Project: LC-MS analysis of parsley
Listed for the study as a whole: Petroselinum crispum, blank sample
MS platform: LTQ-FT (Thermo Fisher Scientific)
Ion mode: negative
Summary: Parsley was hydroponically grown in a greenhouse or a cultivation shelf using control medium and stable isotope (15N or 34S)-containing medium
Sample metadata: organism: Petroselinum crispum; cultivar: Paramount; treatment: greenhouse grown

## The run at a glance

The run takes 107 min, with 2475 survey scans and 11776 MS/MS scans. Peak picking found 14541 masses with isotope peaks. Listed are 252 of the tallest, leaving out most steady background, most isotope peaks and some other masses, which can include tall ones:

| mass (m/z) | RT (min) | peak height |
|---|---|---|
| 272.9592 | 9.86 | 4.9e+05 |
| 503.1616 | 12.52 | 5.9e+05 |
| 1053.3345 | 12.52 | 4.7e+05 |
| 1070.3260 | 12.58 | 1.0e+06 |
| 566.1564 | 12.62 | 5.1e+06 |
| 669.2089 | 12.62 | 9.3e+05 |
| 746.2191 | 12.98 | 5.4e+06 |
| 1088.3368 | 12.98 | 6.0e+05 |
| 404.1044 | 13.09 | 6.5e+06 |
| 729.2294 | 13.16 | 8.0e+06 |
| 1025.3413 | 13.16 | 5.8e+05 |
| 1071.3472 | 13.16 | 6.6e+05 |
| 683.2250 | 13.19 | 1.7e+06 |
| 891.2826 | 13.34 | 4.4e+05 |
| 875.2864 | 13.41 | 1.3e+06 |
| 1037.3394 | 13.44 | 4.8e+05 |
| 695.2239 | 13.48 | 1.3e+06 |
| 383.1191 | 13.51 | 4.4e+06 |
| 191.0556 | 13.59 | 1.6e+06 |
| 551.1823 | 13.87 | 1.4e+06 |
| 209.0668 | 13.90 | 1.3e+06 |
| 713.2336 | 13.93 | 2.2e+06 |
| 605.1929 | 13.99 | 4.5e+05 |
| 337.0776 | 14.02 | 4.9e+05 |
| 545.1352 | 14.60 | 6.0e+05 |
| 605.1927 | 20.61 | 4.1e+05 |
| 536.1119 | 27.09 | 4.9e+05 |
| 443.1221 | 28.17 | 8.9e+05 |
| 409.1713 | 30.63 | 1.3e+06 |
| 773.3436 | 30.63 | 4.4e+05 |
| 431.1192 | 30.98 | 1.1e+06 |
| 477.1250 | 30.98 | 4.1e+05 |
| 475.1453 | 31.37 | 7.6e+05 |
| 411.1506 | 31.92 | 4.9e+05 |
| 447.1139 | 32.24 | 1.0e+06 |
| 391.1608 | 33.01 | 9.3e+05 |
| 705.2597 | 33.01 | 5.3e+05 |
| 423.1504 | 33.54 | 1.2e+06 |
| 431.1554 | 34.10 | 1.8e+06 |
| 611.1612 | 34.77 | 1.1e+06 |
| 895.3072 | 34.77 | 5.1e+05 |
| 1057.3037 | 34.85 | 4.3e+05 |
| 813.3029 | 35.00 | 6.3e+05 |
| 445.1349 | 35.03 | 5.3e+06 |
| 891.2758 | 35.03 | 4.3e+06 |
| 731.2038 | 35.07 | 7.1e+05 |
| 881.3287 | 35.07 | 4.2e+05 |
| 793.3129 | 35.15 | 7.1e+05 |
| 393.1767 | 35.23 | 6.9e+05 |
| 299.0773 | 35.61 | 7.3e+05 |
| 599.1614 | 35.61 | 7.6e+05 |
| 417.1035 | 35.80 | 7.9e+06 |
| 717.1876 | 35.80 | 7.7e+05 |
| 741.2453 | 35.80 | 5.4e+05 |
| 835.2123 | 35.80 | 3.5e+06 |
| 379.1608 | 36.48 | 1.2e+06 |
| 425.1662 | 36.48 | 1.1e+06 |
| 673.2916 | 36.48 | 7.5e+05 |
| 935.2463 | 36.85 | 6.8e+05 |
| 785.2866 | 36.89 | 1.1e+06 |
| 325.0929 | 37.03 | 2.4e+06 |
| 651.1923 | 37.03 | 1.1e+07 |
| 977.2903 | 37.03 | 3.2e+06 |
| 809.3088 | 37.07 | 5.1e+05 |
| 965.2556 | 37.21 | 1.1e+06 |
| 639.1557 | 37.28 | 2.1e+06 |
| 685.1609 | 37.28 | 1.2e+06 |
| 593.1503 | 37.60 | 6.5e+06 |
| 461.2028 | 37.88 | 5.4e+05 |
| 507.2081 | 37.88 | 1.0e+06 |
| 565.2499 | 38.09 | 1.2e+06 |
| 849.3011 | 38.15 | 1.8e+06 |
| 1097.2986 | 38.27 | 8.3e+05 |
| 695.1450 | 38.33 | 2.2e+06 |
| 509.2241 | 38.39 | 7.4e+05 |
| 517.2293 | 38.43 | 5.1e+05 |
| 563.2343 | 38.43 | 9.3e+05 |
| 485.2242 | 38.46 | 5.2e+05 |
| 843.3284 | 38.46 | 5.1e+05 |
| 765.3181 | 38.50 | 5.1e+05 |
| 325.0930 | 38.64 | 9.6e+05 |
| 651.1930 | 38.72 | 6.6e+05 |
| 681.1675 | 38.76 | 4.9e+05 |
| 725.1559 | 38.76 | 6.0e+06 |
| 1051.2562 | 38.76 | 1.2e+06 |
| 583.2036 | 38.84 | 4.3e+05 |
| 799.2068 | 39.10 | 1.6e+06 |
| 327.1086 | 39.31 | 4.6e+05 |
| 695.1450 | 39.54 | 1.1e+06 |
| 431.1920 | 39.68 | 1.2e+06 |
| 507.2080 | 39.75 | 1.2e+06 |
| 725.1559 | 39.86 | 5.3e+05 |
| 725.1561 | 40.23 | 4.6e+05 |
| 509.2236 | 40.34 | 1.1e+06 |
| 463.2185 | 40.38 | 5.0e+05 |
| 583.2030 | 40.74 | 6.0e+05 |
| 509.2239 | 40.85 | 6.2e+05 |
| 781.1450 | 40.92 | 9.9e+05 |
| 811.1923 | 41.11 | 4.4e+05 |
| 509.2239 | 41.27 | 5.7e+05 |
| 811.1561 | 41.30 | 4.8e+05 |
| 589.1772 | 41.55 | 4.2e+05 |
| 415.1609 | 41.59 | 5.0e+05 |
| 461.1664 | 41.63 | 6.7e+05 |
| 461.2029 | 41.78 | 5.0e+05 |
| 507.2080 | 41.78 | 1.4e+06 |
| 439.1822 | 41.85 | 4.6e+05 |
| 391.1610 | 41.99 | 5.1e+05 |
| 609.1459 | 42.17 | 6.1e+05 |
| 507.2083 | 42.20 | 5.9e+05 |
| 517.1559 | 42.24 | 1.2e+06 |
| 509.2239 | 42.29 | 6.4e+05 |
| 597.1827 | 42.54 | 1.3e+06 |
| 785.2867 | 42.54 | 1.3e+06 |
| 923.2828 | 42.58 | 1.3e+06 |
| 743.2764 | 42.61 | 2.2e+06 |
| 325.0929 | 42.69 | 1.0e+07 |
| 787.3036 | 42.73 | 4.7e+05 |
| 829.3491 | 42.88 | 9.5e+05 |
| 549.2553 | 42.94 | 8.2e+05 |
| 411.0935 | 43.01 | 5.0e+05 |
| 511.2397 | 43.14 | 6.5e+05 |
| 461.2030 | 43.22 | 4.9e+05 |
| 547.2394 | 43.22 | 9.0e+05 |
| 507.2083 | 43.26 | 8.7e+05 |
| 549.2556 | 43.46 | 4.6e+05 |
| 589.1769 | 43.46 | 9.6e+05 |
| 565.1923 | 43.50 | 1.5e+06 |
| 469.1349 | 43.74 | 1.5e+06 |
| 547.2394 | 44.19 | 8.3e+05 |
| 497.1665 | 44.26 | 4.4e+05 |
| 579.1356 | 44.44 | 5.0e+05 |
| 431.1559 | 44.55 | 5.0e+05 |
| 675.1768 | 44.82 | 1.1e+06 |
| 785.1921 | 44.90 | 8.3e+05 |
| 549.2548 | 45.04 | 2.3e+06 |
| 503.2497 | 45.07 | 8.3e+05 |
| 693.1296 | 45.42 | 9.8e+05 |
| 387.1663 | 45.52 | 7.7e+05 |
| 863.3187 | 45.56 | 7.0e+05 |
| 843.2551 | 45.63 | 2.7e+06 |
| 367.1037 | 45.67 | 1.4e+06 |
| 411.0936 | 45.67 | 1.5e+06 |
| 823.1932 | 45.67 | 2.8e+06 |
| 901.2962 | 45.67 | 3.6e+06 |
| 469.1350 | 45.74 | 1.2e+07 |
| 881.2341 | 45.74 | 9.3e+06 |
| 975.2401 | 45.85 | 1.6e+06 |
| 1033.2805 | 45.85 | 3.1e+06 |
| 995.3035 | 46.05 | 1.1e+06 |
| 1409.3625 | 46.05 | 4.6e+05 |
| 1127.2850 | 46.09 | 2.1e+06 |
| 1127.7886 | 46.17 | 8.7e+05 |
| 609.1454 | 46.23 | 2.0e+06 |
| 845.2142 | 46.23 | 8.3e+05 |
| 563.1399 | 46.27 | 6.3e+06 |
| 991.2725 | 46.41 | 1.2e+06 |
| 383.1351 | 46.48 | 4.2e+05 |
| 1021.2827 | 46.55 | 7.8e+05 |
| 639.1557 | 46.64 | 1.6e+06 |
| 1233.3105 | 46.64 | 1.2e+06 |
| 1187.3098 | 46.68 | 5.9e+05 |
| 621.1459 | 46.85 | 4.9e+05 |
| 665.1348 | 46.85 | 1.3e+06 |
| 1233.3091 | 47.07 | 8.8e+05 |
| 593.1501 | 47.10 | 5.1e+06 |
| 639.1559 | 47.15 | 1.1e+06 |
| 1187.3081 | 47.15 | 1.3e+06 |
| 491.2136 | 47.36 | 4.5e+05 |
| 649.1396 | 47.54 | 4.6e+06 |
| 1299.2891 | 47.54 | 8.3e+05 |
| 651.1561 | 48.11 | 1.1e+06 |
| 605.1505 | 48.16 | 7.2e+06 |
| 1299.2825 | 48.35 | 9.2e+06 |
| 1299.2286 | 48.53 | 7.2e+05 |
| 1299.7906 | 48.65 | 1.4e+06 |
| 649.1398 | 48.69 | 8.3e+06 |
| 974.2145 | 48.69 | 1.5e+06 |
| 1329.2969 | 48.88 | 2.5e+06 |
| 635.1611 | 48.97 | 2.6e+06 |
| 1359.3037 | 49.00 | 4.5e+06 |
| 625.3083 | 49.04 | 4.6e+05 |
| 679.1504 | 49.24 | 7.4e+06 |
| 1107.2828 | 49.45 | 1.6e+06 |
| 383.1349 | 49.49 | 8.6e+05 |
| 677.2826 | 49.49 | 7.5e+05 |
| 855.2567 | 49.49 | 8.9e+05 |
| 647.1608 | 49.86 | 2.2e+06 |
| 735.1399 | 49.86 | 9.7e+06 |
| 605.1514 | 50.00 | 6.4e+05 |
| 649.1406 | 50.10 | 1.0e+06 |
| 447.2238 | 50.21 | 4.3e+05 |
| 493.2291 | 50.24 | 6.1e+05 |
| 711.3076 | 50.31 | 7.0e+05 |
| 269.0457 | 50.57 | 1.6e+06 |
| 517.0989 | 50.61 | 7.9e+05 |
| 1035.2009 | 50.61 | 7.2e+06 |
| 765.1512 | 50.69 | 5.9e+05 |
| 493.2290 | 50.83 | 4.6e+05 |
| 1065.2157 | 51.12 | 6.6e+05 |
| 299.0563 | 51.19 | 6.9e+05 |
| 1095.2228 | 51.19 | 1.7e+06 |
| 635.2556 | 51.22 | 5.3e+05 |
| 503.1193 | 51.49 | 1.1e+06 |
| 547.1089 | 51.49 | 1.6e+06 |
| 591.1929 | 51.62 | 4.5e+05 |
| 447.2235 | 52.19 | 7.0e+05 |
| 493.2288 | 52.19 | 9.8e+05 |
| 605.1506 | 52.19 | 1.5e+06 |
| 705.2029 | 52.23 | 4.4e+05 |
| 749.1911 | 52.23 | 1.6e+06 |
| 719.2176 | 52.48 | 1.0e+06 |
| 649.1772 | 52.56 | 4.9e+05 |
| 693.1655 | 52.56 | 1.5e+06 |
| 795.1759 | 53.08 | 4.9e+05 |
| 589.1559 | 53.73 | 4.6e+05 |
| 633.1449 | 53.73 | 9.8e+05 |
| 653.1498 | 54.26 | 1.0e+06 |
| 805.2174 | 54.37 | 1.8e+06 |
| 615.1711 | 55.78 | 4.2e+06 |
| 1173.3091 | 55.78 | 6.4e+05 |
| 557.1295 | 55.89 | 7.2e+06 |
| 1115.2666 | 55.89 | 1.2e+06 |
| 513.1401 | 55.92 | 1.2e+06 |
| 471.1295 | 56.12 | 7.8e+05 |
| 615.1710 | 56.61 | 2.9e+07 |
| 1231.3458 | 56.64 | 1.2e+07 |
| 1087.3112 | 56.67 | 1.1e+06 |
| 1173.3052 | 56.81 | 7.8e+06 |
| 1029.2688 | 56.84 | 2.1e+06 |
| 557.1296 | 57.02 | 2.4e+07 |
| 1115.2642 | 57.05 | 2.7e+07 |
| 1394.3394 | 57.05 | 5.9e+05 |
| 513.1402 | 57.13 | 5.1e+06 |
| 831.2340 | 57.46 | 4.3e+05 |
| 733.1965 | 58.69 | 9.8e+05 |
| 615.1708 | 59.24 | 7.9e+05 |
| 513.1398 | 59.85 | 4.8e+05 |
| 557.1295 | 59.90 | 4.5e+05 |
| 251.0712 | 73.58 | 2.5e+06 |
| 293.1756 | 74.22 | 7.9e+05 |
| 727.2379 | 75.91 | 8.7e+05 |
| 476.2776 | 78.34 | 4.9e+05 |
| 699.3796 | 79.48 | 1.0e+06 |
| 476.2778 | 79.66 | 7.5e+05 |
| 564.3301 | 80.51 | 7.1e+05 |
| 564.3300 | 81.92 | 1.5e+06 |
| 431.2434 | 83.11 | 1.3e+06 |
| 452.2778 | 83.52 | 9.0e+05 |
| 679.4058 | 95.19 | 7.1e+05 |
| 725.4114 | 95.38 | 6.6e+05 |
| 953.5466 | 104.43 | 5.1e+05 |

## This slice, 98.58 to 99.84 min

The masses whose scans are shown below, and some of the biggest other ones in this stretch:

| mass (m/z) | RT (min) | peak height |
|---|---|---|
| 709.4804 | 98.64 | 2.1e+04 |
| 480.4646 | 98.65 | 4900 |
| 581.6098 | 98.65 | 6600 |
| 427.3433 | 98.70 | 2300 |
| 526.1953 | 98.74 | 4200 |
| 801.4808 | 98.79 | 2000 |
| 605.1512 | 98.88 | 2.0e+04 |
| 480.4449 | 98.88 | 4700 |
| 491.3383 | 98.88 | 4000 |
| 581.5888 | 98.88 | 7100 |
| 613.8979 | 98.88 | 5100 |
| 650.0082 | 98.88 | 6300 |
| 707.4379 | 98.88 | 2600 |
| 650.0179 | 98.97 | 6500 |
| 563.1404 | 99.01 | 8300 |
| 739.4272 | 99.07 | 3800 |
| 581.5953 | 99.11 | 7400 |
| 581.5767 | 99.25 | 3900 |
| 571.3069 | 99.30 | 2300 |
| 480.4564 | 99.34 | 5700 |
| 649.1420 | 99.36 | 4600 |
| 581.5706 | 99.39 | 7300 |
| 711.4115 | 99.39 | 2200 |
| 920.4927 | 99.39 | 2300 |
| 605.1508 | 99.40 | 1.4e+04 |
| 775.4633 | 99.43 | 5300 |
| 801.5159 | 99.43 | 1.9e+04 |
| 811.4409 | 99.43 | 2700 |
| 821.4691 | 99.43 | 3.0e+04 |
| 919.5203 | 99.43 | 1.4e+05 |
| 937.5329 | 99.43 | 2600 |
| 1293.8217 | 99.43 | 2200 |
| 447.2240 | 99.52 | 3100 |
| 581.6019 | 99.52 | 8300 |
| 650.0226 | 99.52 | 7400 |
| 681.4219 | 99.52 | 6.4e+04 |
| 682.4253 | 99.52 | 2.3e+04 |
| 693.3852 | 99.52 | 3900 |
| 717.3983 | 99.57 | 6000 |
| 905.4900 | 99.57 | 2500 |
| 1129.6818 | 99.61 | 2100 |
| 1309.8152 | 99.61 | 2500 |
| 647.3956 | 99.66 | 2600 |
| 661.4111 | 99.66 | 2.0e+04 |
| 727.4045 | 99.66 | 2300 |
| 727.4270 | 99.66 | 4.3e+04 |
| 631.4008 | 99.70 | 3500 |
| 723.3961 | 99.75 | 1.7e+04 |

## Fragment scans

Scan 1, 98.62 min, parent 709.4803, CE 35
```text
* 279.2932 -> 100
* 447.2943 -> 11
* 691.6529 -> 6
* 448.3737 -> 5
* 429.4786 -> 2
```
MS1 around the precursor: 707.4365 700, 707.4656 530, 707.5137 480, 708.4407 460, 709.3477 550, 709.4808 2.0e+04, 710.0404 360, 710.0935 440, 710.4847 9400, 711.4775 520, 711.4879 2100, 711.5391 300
Tentative composition C40H70O8P-. A better scan would help confirm this. Much of the strong signal is not assigned to this ion.

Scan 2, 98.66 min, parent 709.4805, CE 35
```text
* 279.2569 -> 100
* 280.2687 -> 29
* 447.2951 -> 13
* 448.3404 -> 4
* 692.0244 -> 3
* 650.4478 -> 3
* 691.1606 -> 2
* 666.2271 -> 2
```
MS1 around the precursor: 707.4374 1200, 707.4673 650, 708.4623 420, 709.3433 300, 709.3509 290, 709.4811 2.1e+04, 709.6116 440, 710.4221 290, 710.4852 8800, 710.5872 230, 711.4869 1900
Tentative composition C40H70O8P-. A better scan would help confirm this. Much of the strong signal is not assigned to this ion.

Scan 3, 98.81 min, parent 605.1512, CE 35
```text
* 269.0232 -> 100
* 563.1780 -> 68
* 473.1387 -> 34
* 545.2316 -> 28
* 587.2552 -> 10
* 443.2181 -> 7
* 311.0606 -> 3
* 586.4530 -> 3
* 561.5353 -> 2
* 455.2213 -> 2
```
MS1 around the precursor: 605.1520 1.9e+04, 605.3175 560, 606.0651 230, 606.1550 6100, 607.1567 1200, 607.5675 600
Tentative composition C28H29O15-. A better scan would help confirm this. Much of the strong signal is not assigned to this ion.

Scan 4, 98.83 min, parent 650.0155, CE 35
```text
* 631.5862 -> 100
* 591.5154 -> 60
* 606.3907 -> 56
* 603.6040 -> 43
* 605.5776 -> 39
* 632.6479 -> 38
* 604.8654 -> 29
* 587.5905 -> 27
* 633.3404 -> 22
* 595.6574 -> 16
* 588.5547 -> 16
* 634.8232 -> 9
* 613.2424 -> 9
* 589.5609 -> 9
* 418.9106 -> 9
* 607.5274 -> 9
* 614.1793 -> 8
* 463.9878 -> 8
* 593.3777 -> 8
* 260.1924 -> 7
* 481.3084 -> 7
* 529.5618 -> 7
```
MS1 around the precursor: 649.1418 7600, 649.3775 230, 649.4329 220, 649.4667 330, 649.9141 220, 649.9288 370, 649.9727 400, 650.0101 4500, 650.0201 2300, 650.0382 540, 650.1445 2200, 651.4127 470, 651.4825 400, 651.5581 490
Likely inorganic or metal-containing ion. Estimated probability 0.65. The spectrum may be mixed.

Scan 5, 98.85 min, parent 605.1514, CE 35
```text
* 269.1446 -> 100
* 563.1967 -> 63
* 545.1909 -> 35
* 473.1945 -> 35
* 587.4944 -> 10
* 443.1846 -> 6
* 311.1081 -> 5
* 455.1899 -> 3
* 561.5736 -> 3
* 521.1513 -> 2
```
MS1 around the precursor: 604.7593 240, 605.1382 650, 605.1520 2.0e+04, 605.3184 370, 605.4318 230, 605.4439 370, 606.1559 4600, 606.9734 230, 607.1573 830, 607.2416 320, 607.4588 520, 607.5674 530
Tentative composition C28H29O15-. A better scan would help confirm this. Much of the strong signal is not assigned to this ion.

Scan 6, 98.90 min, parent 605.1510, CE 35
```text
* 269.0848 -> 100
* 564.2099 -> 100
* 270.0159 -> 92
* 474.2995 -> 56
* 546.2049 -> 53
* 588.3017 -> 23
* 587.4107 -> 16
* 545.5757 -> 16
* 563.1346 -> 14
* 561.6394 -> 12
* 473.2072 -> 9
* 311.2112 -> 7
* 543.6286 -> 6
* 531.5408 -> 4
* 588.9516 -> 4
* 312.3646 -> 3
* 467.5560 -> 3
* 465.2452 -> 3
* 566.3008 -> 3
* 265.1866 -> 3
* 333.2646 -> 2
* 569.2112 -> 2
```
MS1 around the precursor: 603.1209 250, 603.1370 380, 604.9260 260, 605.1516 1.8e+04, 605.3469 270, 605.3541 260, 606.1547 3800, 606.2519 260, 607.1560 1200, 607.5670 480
Tentative composition C28H29O15-. A better scan would help confirm this. Much of the strong signal is not assigned to this ion.

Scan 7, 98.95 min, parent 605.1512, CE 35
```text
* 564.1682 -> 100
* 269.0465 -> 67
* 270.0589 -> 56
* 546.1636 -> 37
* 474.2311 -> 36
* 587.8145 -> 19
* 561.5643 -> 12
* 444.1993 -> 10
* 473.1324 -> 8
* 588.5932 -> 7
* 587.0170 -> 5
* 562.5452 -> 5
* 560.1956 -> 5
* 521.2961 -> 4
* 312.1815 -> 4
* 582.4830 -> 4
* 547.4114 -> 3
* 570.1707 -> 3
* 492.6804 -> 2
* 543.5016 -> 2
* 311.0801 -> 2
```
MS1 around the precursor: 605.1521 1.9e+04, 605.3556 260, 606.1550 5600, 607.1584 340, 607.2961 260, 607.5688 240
Tentative composition C28H29O15-. Much of the strong signal is not assigned to this ion.

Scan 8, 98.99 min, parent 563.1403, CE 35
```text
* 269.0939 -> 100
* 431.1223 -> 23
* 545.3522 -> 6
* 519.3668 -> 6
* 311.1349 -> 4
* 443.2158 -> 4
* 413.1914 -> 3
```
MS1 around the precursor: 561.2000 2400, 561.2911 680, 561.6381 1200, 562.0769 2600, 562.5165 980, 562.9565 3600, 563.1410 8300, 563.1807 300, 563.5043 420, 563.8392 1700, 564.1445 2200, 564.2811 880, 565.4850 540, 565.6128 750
Ion formula C26H27O14-; adduct and structure open. A better scan would help confirm this. Much of the strong signal is not assigned to this ion.

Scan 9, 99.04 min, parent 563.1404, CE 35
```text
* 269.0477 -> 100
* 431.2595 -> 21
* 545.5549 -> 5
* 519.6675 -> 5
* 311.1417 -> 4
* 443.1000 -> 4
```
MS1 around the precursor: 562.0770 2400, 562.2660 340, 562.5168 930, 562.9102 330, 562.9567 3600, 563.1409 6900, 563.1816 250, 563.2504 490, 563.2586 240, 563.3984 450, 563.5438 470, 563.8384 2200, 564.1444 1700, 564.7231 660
Ion formula C26H27O14-; adduct and structure open. The spectrum may be mixed.

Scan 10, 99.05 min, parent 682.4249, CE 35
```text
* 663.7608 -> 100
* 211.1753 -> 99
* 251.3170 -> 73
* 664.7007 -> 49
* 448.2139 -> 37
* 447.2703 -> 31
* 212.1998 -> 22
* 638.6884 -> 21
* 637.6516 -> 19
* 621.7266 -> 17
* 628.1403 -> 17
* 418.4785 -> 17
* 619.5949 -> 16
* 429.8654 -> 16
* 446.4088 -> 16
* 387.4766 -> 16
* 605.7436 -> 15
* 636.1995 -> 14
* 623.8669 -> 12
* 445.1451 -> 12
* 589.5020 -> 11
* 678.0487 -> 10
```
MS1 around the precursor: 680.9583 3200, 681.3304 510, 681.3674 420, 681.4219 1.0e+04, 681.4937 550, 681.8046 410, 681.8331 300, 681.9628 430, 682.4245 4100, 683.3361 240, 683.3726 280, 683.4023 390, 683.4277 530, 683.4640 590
Tentative composition C37H61O11-. What was isolated is the M+1 isotope of that ion.

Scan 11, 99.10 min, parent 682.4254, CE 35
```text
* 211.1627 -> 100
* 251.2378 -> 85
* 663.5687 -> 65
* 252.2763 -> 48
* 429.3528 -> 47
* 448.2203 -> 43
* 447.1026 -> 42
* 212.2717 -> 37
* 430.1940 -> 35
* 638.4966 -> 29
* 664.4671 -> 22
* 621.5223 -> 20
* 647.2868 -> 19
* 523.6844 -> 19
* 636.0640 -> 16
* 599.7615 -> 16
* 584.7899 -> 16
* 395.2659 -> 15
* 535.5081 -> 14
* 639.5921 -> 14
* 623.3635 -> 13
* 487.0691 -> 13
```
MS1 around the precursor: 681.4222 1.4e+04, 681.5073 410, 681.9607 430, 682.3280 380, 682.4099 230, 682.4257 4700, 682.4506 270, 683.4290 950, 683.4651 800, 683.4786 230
Tentative composition C37H61O11-. What was isolated is the M+1 isotope of that ion.

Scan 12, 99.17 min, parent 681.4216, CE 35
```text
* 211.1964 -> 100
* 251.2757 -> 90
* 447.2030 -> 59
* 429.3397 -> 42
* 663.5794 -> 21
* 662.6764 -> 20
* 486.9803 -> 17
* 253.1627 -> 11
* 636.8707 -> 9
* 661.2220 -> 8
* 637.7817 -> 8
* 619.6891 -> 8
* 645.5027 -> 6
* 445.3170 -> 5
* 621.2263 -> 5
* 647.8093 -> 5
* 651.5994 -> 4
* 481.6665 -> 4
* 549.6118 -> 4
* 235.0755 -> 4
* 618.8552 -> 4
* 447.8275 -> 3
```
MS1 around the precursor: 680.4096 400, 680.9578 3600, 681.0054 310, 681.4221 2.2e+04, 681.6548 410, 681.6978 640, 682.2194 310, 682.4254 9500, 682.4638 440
Tentative composition C37H61O11-. Much of the strong signal is not assigned to this ion.

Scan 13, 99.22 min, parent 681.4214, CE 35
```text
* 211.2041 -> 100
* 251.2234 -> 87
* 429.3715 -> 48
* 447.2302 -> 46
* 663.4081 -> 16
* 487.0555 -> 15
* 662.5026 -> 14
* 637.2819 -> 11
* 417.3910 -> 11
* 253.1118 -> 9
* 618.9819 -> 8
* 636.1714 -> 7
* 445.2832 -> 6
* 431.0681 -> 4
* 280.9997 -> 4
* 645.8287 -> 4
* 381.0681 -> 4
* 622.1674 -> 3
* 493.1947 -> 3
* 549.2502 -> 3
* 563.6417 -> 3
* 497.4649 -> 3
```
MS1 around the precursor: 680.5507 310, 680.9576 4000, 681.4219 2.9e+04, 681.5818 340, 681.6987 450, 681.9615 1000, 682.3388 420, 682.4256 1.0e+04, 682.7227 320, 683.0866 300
Tentative composition C37H61O11-. A better scan would help confirm this. Much of the strong signal is not assigned to this ion.

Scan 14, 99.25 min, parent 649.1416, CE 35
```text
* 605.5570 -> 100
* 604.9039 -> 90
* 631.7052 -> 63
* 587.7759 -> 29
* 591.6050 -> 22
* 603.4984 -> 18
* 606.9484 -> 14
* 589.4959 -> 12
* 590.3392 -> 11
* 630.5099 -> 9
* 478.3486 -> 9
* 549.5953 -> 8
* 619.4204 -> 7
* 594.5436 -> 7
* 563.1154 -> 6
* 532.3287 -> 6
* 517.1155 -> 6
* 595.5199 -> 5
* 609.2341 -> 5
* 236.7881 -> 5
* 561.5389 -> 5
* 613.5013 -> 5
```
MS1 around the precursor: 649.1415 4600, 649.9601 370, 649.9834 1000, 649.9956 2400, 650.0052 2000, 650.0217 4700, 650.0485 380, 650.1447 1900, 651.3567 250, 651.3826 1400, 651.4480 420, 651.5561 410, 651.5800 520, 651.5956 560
Likely inorganic or metal-containing ion. Estimated probability 0.65.

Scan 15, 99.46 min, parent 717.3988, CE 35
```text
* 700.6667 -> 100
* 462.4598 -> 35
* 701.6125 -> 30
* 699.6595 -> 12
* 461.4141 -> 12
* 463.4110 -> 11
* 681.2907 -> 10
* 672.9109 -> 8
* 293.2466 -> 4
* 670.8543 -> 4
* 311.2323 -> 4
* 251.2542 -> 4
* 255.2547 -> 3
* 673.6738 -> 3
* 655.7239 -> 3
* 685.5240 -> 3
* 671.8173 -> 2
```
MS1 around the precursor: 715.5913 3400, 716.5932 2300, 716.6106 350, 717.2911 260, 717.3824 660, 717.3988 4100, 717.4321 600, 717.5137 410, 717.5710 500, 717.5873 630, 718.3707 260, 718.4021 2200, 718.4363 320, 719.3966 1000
Tentative composition C37H62ClO11-. Another ion of the same compound would help confirm this. Much of the strong signal is not assigned to this ion.

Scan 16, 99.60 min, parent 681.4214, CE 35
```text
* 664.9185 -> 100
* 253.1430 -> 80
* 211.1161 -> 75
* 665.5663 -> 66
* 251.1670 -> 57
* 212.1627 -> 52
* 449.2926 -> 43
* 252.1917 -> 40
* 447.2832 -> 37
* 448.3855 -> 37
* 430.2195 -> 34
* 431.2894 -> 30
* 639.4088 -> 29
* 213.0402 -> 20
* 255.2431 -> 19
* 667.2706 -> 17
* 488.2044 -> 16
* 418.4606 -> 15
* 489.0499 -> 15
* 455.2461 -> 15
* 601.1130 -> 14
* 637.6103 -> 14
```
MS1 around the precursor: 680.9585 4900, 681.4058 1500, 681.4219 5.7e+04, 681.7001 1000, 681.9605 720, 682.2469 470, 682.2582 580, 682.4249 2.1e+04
Elutes with scan 15, and together they fit one molecule, C37H62O11, as [M+Cl]- there and [M-H]- here. So this ion is probably C37H61O11-.

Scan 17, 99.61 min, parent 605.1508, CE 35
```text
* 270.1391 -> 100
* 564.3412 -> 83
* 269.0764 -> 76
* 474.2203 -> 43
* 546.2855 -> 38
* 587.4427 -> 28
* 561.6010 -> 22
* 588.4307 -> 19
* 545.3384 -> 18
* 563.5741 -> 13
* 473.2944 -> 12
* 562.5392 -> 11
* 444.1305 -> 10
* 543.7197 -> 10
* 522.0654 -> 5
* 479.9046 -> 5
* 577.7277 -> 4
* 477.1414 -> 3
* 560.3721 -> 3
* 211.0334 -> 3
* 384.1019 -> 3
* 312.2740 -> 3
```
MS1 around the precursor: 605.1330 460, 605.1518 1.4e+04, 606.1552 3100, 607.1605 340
Tentative composition C28H29O15-. Much of the strong signal is not assigned to this ion.

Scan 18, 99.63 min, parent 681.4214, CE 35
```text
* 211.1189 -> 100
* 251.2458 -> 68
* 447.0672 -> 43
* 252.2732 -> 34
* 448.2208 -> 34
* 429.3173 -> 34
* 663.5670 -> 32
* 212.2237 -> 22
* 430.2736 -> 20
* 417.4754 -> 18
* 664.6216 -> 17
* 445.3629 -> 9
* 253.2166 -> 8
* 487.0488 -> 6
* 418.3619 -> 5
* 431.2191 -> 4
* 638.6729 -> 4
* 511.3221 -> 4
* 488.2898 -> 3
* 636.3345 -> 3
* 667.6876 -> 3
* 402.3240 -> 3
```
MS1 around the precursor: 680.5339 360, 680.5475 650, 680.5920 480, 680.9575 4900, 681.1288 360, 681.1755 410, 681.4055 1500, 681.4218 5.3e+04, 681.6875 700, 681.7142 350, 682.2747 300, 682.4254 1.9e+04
Appears at about the same time as scan 15, and together they fit one molecule, C37H62O11, as [M+Cl]- there and [M-H]- here. That would make the ion C37H61O11-.

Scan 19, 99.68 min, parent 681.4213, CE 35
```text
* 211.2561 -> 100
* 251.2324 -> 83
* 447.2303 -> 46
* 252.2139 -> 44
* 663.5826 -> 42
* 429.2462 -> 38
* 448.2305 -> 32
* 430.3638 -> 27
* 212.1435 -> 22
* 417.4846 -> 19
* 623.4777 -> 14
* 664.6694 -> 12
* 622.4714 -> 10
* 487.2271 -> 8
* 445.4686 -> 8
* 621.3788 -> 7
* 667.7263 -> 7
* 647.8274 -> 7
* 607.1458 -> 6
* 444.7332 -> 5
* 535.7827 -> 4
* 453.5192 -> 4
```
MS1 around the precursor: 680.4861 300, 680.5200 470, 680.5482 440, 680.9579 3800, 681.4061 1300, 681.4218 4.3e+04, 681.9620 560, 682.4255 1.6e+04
This mass peaks at the same time as that of scan 15, and the two masses fit one molecule, C37H62O11, as [M+Cl]- there and [M-H]- here. The ion is then C37H61O11-.

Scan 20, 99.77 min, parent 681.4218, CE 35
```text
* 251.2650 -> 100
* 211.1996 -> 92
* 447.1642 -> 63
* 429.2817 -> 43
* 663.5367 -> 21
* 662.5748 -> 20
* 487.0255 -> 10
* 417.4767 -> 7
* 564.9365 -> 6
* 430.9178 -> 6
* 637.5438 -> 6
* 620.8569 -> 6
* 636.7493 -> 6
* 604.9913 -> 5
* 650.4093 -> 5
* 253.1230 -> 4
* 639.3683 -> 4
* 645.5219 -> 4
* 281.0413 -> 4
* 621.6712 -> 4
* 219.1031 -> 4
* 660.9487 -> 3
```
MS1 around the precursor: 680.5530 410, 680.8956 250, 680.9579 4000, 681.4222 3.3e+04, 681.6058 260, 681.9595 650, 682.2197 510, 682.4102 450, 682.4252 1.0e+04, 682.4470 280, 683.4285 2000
This mass peaks at the same time as that of scan 15, and together they fit one molecule, C37H62O11, as [M+Cl]- there and [M-H]- here. The ion is then C37H61O11-.

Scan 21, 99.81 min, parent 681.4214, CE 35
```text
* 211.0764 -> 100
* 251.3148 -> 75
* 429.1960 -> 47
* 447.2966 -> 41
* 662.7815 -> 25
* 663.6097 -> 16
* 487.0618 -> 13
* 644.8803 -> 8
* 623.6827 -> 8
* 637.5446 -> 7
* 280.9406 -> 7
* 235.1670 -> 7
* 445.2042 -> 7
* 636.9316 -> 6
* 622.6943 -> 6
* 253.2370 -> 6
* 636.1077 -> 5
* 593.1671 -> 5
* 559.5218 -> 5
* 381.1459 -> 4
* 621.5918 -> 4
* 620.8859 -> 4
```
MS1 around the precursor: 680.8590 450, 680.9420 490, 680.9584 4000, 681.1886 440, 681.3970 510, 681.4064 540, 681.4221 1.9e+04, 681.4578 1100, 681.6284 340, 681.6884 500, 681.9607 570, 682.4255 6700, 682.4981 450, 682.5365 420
This mass peaks at the same time as that of scan 15, and together they fit one molecule, C37H62O11, as [M+Cl]- there and [M-H]- here. That would make the ion C37H61O11-.

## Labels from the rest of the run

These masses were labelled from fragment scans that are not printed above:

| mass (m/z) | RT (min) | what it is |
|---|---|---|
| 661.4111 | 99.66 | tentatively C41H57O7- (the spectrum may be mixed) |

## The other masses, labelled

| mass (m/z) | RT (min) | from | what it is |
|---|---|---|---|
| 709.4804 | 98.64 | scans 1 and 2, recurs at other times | tentatively C40H70O8P- (the spectrum may be mixed) (perhaps background, or a peak's tail) |
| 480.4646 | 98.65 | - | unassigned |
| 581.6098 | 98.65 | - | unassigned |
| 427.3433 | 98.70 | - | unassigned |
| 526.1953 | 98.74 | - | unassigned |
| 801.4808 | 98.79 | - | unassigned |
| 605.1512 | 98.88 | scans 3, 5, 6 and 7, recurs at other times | tentatively C28H29O15- (the spectrum may be mixed) (perhaps background, or a peak's tail) |
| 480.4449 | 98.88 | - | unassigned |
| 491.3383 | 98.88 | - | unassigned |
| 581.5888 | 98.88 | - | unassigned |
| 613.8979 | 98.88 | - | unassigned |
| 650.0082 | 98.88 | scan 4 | probably an inorganic or metal-containing ion |
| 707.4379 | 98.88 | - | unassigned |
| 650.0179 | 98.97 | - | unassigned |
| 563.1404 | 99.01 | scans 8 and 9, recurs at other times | probably C26H27O14- (the spectrum may be mixed) (perhaps background, or a peak's tail) |
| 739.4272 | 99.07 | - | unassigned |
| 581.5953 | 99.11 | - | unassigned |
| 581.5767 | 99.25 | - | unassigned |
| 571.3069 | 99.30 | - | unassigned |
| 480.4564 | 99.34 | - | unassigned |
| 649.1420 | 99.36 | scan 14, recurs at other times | probably an inorganic or metal-containing ion (perhaps background, or a peak's tail) |
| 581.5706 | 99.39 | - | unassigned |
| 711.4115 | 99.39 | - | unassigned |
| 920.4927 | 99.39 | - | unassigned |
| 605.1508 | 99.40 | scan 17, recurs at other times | tentatively C28H29O15- (the spectrum may be mixed) (perhaps background, or a peak's tail) |
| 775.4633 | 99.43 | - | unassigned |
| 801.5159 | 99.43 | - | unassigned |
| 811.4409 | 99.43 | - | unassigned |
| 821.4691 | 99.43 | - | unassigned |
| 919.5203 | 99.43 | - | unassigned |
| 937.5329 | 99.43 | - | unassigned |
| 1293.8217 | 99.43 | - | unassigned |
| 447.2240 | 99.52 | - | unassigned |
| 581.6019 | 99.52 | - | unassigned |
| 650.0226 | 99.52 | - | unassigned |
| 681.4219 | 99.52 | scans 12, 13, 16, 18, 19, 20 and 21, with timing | probably [M-H]- of the molecule that gives 717.3983 (tentatively C37H62O11) |
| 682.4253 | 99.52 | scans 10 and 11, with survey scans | probably an isotope peak of 681.4219 |
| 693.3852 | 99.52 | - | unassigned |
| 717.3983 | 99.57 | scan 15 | tentatively C37H62ClO11- (the spectrum may be mixed), which with 681.4219 and 727.4270 fits [M+Cl]- of C37H62O11 |
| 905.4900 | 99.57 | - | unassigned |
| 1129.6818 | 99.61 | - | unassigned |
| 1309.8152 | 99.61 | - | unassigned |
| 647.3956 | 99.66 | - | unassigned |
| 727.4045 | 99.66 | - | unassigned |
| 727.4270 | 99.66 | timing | probably [M+HCOO]- of the molecule that gives 717.3983 (tentatively C37H62O11) |
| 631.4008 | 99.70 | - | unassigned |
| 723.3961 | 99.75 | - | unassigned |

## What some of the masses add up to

- At 99.57 min, 3 masses probably come from one molecule, C37H62O11: 717.3983 [M+Cl]-, 681.4219 [M-H]- and 727.4270 [M+HCOO]-.